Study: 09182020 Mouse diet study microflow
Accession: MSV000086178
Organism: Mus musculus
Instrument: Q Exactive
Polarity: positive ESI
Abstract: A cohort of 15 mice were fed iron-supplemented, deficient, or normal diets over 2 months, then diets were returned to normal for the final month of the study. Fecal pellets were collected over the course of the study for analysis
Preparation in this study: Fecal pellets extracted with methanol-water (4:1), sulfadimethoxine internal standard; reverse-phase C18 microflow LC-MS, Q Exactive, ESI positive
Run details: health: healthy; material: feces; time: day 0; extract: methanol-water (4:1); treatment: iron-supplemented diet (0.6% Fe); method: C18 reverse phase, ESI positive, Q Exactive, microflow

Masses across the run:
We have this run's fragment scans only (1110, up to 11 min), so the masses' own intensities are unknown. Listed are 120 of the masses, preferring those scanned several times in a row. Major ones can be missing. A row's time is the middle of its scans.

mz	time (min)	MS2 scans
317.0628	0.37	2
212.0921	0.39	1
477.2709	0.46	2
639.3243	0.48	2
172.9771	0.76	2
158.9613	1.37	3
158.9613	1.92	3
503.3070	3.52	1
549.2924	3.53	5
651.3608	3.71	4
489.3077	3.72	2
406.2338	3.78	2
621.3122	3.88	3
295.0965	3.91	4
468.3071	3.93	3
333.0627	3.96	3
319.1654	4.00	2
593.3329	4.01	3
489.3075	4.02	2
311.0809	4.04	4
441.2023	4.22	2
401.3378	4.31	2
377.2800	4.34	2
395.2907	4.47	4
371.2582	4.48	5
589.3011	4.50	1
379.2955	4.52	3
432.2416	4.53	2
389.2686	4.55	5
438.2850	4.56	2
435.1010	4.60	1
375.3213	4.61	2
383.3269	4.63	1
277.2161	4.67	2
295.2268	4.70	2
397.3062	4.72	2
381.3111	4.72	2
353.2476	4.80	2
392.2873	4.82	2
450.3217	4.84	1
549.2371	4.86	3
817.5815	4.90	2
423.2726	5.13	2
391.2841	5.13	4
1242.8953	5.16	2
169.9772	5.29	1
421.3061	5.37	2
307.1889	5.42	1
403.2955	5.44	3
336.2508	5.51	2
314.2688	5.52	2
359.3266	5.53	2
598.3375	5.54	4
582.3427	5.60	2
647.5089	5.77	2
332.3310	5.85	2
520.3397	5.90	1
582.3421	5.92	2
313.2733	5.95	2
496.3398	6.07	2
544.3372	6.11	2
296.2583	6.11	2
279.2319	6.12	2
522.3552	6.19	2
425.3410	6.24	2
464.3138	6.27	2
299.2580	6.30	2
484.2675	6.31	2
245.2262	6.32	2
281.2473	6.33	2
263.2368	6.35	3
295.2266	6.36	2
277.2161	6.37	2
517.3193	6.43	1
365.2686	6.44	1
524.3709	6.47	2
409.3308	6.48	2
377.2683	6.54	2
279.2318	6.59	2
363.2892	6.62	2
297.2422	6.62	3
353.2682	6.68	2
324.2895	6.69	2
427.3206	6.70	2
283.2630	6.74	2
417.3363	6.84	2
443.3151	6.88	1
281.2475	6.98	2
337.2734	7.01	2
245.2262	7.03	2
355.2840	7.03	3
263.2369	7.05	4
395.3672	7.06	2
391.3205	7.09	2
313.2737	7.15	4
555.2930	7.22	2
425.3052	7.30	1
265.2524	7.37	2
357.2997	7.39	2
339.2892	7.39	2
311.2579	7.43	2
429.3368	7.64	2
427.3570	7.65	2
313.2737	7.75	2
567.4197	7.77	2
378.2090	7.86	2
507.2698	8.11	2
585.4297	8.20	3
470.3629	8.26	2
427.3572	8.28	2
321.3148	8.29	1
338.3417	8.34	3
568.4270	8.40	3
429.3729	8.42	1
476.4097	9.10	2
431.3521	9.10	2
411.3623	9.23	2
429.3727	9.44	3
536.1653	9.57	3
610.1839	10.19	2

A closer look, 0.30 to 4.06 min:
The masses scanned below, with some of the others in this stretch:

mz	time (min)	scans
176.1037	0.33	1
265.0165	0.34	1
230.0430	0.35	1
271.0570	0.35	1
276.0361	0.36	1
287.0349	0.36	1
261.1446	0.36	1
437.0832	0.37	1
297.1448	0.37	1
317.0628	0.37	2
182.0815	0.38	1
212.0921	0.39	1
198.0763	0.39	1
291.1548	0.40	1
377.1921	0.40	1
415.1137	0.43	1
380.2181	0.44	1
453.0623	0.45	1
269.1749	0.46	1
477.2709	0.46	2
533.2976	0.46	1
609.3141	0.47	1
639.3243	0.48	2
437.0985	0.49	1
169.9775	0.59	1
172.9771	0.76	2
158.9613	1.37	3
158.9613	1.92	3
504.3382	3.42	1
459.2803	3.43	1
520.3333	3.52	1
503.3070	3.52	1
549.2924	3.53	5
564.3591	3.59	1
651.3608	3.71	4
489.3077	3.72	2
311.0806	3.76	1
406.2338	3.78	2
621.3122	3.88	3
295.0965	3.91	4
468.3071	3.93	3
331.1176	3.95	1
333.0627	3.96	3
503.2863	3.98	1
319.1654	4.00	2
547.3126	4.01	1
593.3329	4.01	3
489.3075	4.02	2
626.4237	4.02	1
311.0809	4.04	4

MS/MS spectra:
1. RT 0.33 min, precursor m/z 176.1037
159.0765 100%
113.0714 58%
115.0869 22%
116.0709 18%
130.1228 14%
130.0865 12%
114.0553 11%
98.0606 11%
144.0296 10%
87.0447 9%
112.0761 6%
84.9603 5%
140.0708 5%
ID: C6H13N3O3, [M+H]+: Citrulline or an isomer (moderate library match). N=C(O)NCCCC(N)C(=O)O. Compound class: Carboxylic acids and derivatives.
Annotated peaks: 113.0714 C5H9N2O+ (CH5NO2 lost); 114.0553 C5H8NO2+ (CH6N2O lost); 115.0869 C5H11N2O+ (CH3NO2 lost); 116.0709 C5H10NO2+ (CH4N2O lost); 159.0765 C6H11N2O3+ (NH3 lost)

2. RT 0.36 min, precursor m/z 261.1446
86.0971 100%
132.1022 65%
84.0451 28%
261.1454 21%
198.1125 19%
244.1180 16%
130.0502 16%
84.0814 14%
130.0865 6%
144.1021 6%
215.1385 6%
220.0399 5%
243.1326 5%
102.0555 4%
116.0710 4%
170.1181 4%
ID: [M+H]+ of C11H20N2O5. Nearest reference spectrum gamma-Glutamylleucine, CC(C)CC(NC(=O)CCC(N)C(=O)O)C(=O)O; the fit is partial, so an isomer is as likely. (Carboxylic acids and derivatives).
Annotated peaks: 84.0451 C4H6NO+; 86.0971 C5H12N+; 102.0555 C4H8NO2+; 130.0502 C5H8NO3+; 132.1022 C6H14NO2+; 170.1181 C9H16NO2+ (C2H5NO3 lost); 198.1125 C10H16NO3+ (CH5NO2 lost); 244.1180 C11H18NO5+ (NH3 lost); 261.1454 C11H21N2O5+ precursor

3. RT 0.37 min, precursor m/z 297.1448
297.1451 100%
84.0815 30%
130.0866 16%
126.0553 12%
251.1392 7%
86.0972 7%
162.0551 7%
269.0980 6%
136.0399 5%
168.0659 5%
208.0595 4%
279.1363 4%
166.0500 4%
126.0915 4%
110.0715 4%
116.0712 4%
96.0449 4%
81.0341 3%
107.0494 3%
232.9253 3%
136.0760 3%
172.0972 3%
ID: Likely formula C14H20N2O5 ([M+H]+, ion C14H21N2O5+). Class: Carboxylic acids and derivatives.
Candidates for C14H21N2O5 [M]+, with the chance of each: CC(=O)NC(CCCC[n+]1cc(O)cc(CO)c1)C(=O)O: 0.15; CC(=O)NC(CCCC[n+]1ccc(CO)c(O)c1)C(=O)O: 0.09; something else: 0.76
Annotated peaks: 81.0341 C5H5O+; 84.0815 C5H10N+; 86.0972 C5H12N+; 96.0449 C5H6NO+; 107.0494 C7H7O+; 116.0712 C5H10NO2+; 126.0553 C6H8NO2+; 126.0915 C7H12NO+; 130.0866 C6H12NO2+; 136.0399 C7H6NO2+; 136.0760 C8H10NO+; 162.0551 C9H8NO2+; 166.0500 C8H8NO3+; 168.0659 C8H10NO3+; 172.0972 C8H14NO3+; 251.1392 C13H19N2O3+ (CH2O2 lost); 297.1451 C14H21N2O5+ precursor

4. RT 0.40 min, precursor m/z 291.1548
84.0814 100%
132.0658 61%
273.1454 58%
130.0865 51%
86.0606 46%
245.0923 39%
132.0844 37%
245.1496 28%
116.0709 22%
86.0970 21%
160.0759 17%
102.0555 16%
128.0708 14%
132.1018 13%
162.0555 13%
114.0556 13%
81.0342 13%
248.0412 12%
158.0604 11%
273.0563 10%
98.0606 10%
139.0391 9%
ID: Likely formula C12H22N2O6 ([M+H]+, ion C12H23N2O6+). Class: Carboxylic acids and derivatives.
Candidates for C12H22N2O6 [M+H]+, with the chance of each: CC(C)CC(NC(=O)CNC(C(=O)O)C(C)O)C(=O)O (in silico): 0.12; CCC(C)C(NC(=O)CNC(C(=O)O)C(C)O)C(=O)O (in silico): 0.10; something else: 0.78
Annotated peaks: 81.0342 C5H5O+; 84.0814 C5H10N+; 86.0606 C4H8NO+; 86.0970 C5H12N+; 98.0606 C5H8NO+; 102.0555 C4H8NO2+; 114.0556 C5H8NO2+; 116.0709 C5H10NO2+; 128.0708 C6H10NO2+; 130.0865 C6H12NO2+; 132.0658 C5H10NO3+; 132.1018 C6H14NO2+; 139.0391 C7H7O3+; 158.0604 C10H8NO+; 160.0759 C10H10NO+; 162.0555 C9H8NO2+; 245.1496 C11H21N2O4+ (CH2O2 lost); 273.1454 C12H21N2O5+ (H2O lost)

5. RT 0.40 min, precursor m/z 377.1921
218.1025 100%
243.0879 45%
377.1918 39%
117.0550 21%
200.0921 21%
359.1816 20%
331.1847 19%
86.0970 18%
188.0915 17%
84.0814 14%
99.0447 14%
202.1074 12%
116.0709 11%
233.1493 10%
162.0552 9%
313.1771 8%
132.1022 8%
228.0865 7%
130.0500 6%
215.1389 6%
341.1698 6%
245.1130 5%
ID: Likely formula C16H28N2O8 ([M+H]+, ion C16H29N2O8+). Class: Carboxylic acids and derivatives.
Annotated peaks: 84.0814 C5H10N+; 86.0970 C5H12N+; 99.0447 C5H7O2+; 116.0709 C5H10NO2+; 117.0550 C5H9O3+; 130.0500 C5H8NO3+; 132.1022 C6H14NO2+; 162.0552 C9H8NO2+; 188.0915 C8H14NO4+; 200.0921 C9H14NO4+; 202.1074 C9H16NO4+; 215.1389 C10H19N2O3+; 218.1025 C9H16NO5+; 228.0865 C10H14NO5+; 233.1493 C10H21N2O4+; 243.0879 C11H15O6+; 245.1130 C10H17N2O5+; 313.1771 C15H25N2O5+ (CH2O2 + H2O lost); 359.1816 C16H27N2O7+ (H2O lost); 377.1918 C16H29N2O8+ precursor

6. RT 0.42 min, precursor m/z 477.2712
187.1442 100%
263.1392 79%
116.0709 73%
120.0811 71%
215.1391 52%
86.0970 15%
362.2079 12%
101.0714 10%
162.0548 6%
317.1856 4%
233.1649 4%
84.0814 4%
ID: Likely formula C24H36N4O6 ([M+H]+, ion C24H37N4O6+). Class: Polypeptides.
Candidates for C24H36N4O6 [M+H]+, with the chance of each: CCC(C)C(NC(=O)C(N)C(C)O)C(=O)NC(Cc1ccccc1)C(=O)N1CCCC1C(=O)O (in silico): 0.19; CC(C)CC(NC(=O)C(N)C(C)O)C(=O)NC(Cc1ccccc1)C(=O)N1CCCC1C(=O)O (in silico): 0.03; something else: 0.78
Annotated peaks: 84.0814 C5H10N+; 86.0970 C5H12N+; 101.0714 C4H9N2O+; 116.0709 C5H10NO2+; 120.0811 C8H10N+; 162.0548 C9H8NO2+; 187.1442 C9H19N2O2+; 215.1391 C10H19N2O3+; 233.1649 C14H21N2O+; 263.1392 C14H19N2O3+; 362.2079 C19H28N3O4+

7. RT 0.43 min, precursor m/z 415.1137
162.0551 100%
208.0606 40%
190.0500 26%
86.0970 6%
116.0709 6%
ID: The ion is C20H19N2O8+.
Candidates for C10H9NO4 [2M+H]+, with the chance of each: 2-(6-hydroxy-2-oxo-1,3-dihydroindol-3-yl)acetic acid, O=C(O)CC1C(=O)Nc2cc(O)ccc21: 0.29; 2-(5-hydroxy-2-oxo-1,3-dihydroindol-3-yl)acetic acid, O=C(O)CC1C(=O)Nc2ccc(O)cc21 (in silico): 0.07; 2-(7-hydroxy-2-oxo-1,3-dihydroindol-3-yl)acetic acid, O=C(O)CC1C(=O)Nc2c(O)cccc21: 0.03; 8-hydroxy-2-oxo-3,4-dihydro-1H-quinoline-4-carboxylic acid, O=C1CC(C(=O)O)c2cccc(O)c2N1: 0.03; something else: 0.58
Annotated peaks: 116.0709 C5H10NO2+; 162.0551 C9H8NO2+; 190.0500 C10H8NO3+; 208.0606 C10H10NO4+

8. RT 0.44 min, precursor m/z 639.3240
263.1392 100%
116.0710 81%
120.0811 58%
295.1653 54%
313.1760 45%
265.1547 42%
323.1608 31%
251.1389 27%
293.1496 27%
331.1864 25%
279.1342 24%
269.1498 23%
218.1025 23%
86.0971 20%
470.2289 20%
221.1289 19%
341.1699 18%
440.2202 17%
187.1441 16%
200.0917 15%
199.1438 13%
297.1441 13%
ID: Likely formula C30H46N4O11 ([M+H]+, ion C30H47N4O11+). Class: Carboxylic acids and derivatives.
Candidates for C30H46N4O11 [M+H]+, with the chance of each: CC(C)CC(NC(=O)C(NCC(=O)C(O)C(O)C(O)CO)C(C)O)C(=O)NC(Cc1ccccc1)C(=O)N1CCCC1C(=O)O (in silico): 0.18; something else: 0.82
Annotated peaks: 86.0971 C5H12N+; 116.0710 C5H10NO2+; 120.0811 C8H10N+; 187.1441 C9H19N2O2+; 199.1438 C10H19N2O2+; 200.0917 C9H14NO4+; 218.1025 C9H16NO5+; 221.1289 C12H17N2O2+; 251.1389 C13H19N2O3+; 263.1392 C14H19N2O3+; 265.1547 C14H21N2O3+; 269.1498 C13H21N2O4+; 279.1342 C14H19N2O4+; 293.1496 C15H21N2O4+; 295.1653 C15H23N2O4+; 313.1760 C15H25N2O5+; 323.1608 C16H23N2O5+; 331.1864 C15H27N2O6+; 440.2202 C26H32O6+•

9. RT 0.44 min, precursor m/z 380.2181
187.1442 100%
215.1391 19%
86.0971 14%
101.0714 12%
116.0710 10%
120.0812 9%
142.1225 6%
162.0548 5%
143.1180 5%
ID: Likely formula C19H29N3O5 ([M+H]+, ion C19H30N3O5+). Class: Polypeptides.
Candidates for C19H29N3O5 [M+H]+, with the chance of each: Thr-Ile-Phe, CCC(C)C(NC(=O)C(N)C(C)O)C(=O)NC(Cc1ccccc1)C(=O)O: 0.44; Thr-Leu-Phe, CC(C)CC(NC(=O)C(N)C(C)O)C(=O)NC(Cc1ccccc1)C(=O)O: 0.07; something else: 0.49
Annotated peaks: 86.0971 C5H12N+; 101.0714 C4H9N2O+; 116.0710 C5H10NO2+; 120.0812 C8H10N+; 142.1225 C8H16NO+; 143.1180 C7H15N2O+; 162.0548 C9H8NO2+; 187.1442 C9H19N2O2+; 215.1391 C10H19N2O3+

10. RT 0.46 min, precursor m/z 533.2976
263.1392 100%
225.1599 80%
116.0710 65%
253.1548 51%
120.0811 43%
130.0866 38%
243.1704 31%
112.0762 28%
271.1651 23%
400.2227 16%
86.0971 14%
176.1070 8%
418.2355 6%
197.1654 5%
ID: Likely formula C27H40N4O7 ([M+H]+, ion C27H41N4O7+).
Annotated peaks: 86.0971 C5H12N+; 112.0762 C6H10NO+; 116.0710 C5H10NO2+; 120.0811 C8H10N+; 130.0866 C6H12NO2+; 176.1070 C11H14NO+; 197.1654 C11H21N2O+; 225.1599 C12H21N2O2+; 243.1704 C12H23N2O3+; 253.1548 C13H21N2O3+; 263.1392 C14H19N2O3+; 271.1651 C13H23N2O4+; 400.2227 C19H32N2O7+•; 418.2355 C22H32N3O5+

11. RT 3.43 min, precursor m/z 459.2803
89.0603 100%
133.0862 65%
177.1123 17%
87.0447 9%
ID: The ion is C20H43O11+. Class: Organooxygen compounds.
Annotated peaks: 87.0447 C4H7O2+; 89.0603 C4H9O2+; 133.0862 C6H13O3+; 177.1123 C8H17O4+

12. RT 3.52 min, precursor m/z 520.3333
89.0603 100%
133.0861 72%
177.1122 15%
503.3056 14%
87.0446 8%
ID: Level 2: undecaethylene glycol | C22H46O12 | [M+NH4]+ | OCCOCCOCCOCCOCCOCCOCCOCCOCCOCCOCCO Isomers are not excluded. (Organic oxygen compounds > Organooxygen compounds).
Annotated peaks: 87.0446 C4H7O2+; 89.0603 C4H9O2+ (piece *CCOCCO); 133.0861 C6H13O3+ (piece *CCOCCOCCO); 177.1122 C8H17O4+ (piece *CCOCCOCCOCCO)

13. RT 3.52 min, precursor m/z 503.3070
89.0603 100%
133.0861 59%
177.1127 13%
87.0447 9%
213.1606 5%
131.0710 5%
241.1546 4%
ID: Appears at about the same time as scan 12, and the two masses fit one molecule, C22H46O12, as [M+NH4]+ there and [M+H]+ here. Putatively undecaethylene glycol (C22H46O12, [M+H]+): O(CCO)CCOCCOCCOCCOCCOCCOCCOCCOCCOCCO A positional isomer or stereoisomer could give the same spectrum. Compound class: Organic oxygen compounds / Organooxygen compounds.
Annotated peaks: 87.0447 C4H7O2+; 89.0603 C4H9O2+ (piece *CCOCCO); 131.0710 C6H11O3+; 133.0861 C6H13O3+ (piece *CCOCCOCCO); 177.1127 C8H17O4+ (piece *CCOCCOCCOCCO)

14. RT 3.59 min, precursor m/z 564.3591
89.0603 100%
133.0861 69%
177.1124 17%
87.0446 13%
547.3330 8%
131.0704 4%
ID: [M+NH4]+ of dodecaethylene glycol (C24H50O13); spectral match. OCCOCCOCCOCCOCCOCCOCCOCCOCCOCCOCCOCCO A positional isomer or stereoisomer could give the same spectrum. (Organooxygen compounds).
Annotated peaks: 87.0446 C4H7O2+; 89.0603 C4H9O2+ (piece *CCOCCO); 131.0704 C6H11O3+; 133.0861 C6H13O3+ (piece *CCOCCOCCO); 177.1124 C8H17O4+ (piece *CCOCCOCCOCCO); 547.3330 C24H51O13+ (NH3 lost)

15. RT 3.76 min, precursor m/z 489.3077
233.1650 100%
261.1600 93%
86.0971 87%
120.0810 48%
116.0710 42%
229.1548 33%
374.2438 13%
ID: Likely formula C26H40N4O5 ([M+H]+, ion C26H41N4O5+). Class: Polypeptides.
Candidates for C26H40N4O5 [M+H]+, with the chance of each: CCC(C)C(N)C(=O)NC(Cc1ccccc1)C(=O)NC(C(=O)N1CCCC1C(=O)O)C(C)CC (in silico): 0.09; CCC(C)C(N)C(=O)NC(Cc1ccccc1)C(=O)NC(CC(C)C)C(=O)N1CCCC1C(=O)O (in silico): 0.03; CCC(C)C(NC(=O)C(Cc1ccccc1)NC(=O)C(N)CC(C)C)C(=O)N1CCCC1C(=O)O (in silico): 0.03; something else: 0.85
Annotated peaks: 86.0971 C5H12N+; 116.0710 C5H10NO2+; 120.0810 C8H10N+; 229.1548 C11H21N2O3+; 233.1650 C14H21N2O+; 261.1600 C15H21N2O2+; 374.2438 C21H32N3O3+

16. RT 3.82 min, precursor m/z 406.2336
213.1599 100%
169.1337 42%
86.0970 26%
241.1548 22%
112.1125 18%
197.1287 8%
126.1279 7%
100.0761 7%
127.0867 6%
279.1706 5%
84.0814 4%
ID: Likely formula C21H31N3O5 ([M+H]+, ion C21H32N3O5+).
Annotated peaks: 84.0814 C5H10N+; 86.0970 C5H12N+; 100.0761 C5H10NO+; 112.1125 C7H14N+; 126.1279 C8H16N+; 127.0867 C6H11N2O+; 169.1337 C9H17N2O+; 197.1287 C10H17N2O2+; 213.1599 C11H21N2O2+; 241.1548 C12H21N2O3+; 279.1706 C15H23N2O3+

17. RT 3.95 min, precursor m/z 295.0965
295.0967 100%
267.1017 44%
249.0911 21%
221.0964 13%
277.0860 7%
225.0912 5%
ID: The ion is C18H15O4+.
Annotated peaks: 221.0964 C16H13O+ (C2H2O3 lost); 225.0912 C15H13O2+ (C3H2O2 lost); 249.0911 C17H13O2+ (CH2O2 lost); 267.1017 C17H15O3+ (CO lost); 277.0860 C18H13O3+ (H2O lost); 295.0967 C18H15O4+ precursor

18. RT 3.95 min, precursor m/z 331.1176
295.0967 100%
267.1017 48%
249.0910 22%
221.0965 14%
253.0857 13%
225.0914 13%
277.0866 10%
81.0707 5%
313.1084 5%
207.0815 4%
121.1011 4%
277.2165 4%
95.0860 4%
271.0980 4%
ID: Likely formula C18H18O6 ([M+H]+, ion C18H19O6+).
Candidates for C18H18O6 [M+H]+, with the chance of each: O=C(O)CCc1ccc(O)c(-c2cc(CCC(=O)O)ccc2O)c1: 0.26; O=C(O)CCc1ccc(Oc2cc(CCC(=O)O)ccc2O)cc1: 0.08; something else: 0.66
Annotated peaks: 81.0707 C6H9+; 95.0860 C7H11+; 207.0815 C15H11O+; 221.0965 C16H13O+; 225.0914 C15H13O2+; 249.0910 C17H13O2+; 253.0857 C16H13O3+ (C2H6O3 lost); 267.1017 C17H15O3+ (CH2O2 + H2O lost); 271.0980 C16H15O4+ (C2H4O2 lost); 277.0866 C18H13O3+ (3 H2O lost); 295.0967 C18H15O4+ (2 H2O lost); 313.1084 C18H17O5+ (H2O lost)

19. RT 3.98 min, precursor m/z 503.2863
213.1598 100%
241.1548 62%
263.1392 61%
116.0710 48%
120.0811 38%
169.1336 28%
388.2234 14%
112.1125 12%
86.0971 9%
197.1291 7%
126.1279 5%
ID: The ion is C26H39N4O6+.
Annotated peaks: 86.0971 C5H12N+; 112.1125 C7H14N+; 116.0710 C5H10NO2+; 120.0811 C8H10N+; 126.1279 C8H16N+; 169.1336 C9H17N2O+; 197.1291 C10H17N2O2+; 213.1598 C11H21N2O2+; 241.1548 C12H21N2O3+; 263.1392 C14H19N2O3+; 388.2234 C21H30N3O4+

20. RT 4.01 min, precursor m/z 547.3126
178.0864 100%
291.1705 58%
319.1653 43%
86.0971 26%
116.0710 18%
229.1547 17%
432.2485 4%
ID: Likely formula C28H42N4O7 ([M+H]+, ion C28H43N4O7+).
Annotated peaks: 86.0971 C5H12N+; 116.0710 C5H10NO2+; 178.0864 C10H12NO2+; 229.1547 C11H21N2O3+; 291.1705 C16H23N2O3+; 319.1653 C17H23N2O4+

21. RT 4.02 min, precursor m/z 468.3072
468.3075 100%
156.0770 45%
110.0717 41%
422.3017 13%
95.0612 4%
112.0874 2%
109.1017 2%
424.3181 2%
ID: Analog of *NC(Cc1cnc[nH]1)C(=O)O with * = one 13:1 alkyl chain; mass difference +132.0423, +C5H8O4. Ion C24H42N3O6+, neutral C24H41N3O6. The scaffold is a hypothesis.
Annotated peaks: 95.0612 C5H7N2+; 110.0717 C5H8N3+; 112.0874 C5H10N3+; 156.0770 C6H10N3O2+; 422.3017 C23H40N3O4+ (CH2O2 lost); 424.3181 C23H42N3O4+ (CO2 lost); 468.3075 C24H42N3O6+ precursor

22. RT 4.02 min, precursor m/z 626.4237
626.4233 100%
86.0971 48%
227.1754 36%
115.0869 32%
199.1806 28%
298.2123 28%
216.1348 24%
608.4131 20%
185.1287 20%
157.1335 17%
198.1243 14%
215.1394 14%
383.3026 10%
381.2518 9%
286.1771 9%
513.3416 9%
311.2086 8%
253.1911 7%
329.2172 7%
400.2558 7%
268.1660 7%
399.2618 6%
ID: Likely formula C30H55N7O7 ([M+H]+, ion C30H56N7O7+). Class: Carboxylic acids and derivatives.
Annotated peaks: 86.0971 C5H12N+; 115.0869 C5H11N2O+; 157.1335 C8H17N2O+; 185.1287 C9H17N2O2+; 198.1243 C9H16N3O2+; 199.1806 C11H23N2O+; 215.1394 C10H19N2O3+; 216.1348 C9H18N3O3+; 227.1754 C12H23N2O2+; 253.1911 C14H25N2O2+; 268.1660 C13H22N3O3+; 286.1771 C13H24N3O4+; 298.2123 C13H26N6O2+•; 311.2086 C15H27N4O3+; 329.2172 C13H27N7O3+•; 383.3026 C20H39N4O3+; 399.2618 C19H35N4O5+; 400.2558 C18H34N5O5+; 513.3416 C24H45N6O6+; 608.4131 C30H54N7O6+ (H2O lost); 626.4233 C30H56N7O7+ precursor

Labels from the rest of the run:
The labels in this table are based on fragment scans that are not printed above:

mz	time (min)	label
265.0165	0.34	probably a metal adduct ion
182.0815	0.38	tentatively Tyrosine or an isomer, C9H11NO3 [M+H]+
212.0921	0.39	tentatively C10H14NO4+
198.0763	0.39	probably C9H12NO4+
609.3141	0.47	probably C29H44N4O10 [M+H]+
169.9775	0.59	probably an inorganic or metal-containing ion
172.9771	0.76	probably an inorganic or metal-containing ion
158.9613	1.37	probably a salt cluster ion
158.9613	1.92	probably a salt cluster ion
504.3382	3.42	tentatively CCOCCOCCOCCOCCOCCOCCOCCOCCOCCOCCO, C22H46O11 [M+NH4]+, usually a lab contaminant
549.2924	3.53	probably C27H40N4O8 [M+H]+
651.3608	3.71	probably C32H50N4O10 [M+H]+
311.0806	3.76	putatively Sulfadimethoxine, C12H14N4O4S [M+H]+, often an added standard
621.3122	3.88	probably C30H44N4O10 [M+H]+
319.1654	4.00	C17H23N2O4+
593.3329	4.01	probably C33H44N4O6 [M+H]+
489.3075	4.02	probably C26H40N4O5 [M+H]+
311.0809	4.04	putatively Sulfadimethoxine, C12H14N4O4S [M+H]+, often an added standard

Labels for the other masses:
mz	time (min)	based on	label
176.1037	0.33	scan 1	tentatively Citrulline or an isomer, C6H13N3O3 [M+H]+
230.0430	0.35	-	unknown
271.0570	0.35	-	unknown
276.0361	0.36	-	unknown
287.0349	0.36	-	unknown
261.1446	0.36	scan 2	tentatively gamma-Glutamylleucine or an isomer, C11H20N2O5 [M+H]+
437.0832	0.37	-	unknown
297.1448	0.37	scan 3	probably C14H20N2O5 [M+H]+
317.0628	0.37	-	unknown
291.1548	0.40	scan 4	probably C12H22N2O6 [M+H]+
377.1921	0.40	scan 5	probably C16H28N2O8 [M+H]+
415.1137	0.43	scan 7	C20H19N2O8+
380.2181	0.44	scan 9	probably C19H29N3O5 [M+H]+
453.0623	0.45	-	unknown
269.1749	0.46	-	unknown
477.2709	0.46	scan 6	probably C24H36N4O6 [M+H]+
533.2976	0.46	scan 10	probably C27H40N4O7 [M+H]+
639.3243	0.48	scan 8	probably C30H46N4O11 [M+H]+
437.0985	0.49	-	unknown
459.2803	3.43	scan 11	C20H43O11+
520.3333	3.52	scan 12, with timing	probably [M+NH4]+ of the molecule that gives 503.3070 (putatively undecaethylene glycol), usually a lab contaminant
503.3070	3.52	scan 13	putatively undecaethylene glycol, C22H46O12 [M+H]+, usually a lab contaminant
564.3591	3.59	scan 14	putatively dodecaethylene glycol, C24H50O13 [M+NH4]+, usually a lab contaminant
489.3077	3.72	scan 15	probably C26H40N4O5 [M+H]+
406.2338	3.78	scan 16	probably C21H31N3O5 [M+H]+
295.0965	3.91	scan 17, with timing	probably [M+H-2H2O]+ of the molecule that gives 331.1176 (C18H18O6)
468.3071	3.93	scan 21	C24H42N3O6+
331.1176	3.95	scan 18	probably C18H18O6 [M+H]+
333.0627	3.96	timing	probably [M+Na]+ of the molecule that gives 311.0809 (putatively Sulfadimethoxine), often an added standard
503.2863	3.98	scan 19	C26H39N4O6+
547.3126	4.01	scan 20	probably C28H42N4O7 [M+H]+
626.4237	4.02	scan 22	probably C30H55N7O7 [M+H]+

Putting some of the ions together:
- At 3.52 min, 2 masses probably come from one molecule, putatively undecaethylene glycol (C22H46O12), usually a lab contaminant: 503.3070 [M+H]+ and 520.3333 [M+NH4]+.
- At 3.95 min, 2 masses probably come from one molecule, C18H18O6: 331.1176 [M+H]+ and 295.0965 [M+H-2H2O]+.
- At 4.04 min, 2 masses probably come from one molecule, putatively Sulfadimethoxine (C12H14N4O4S), often an added standard: 311.0809 [M+H]+ and 333.0627 [M+Na]+.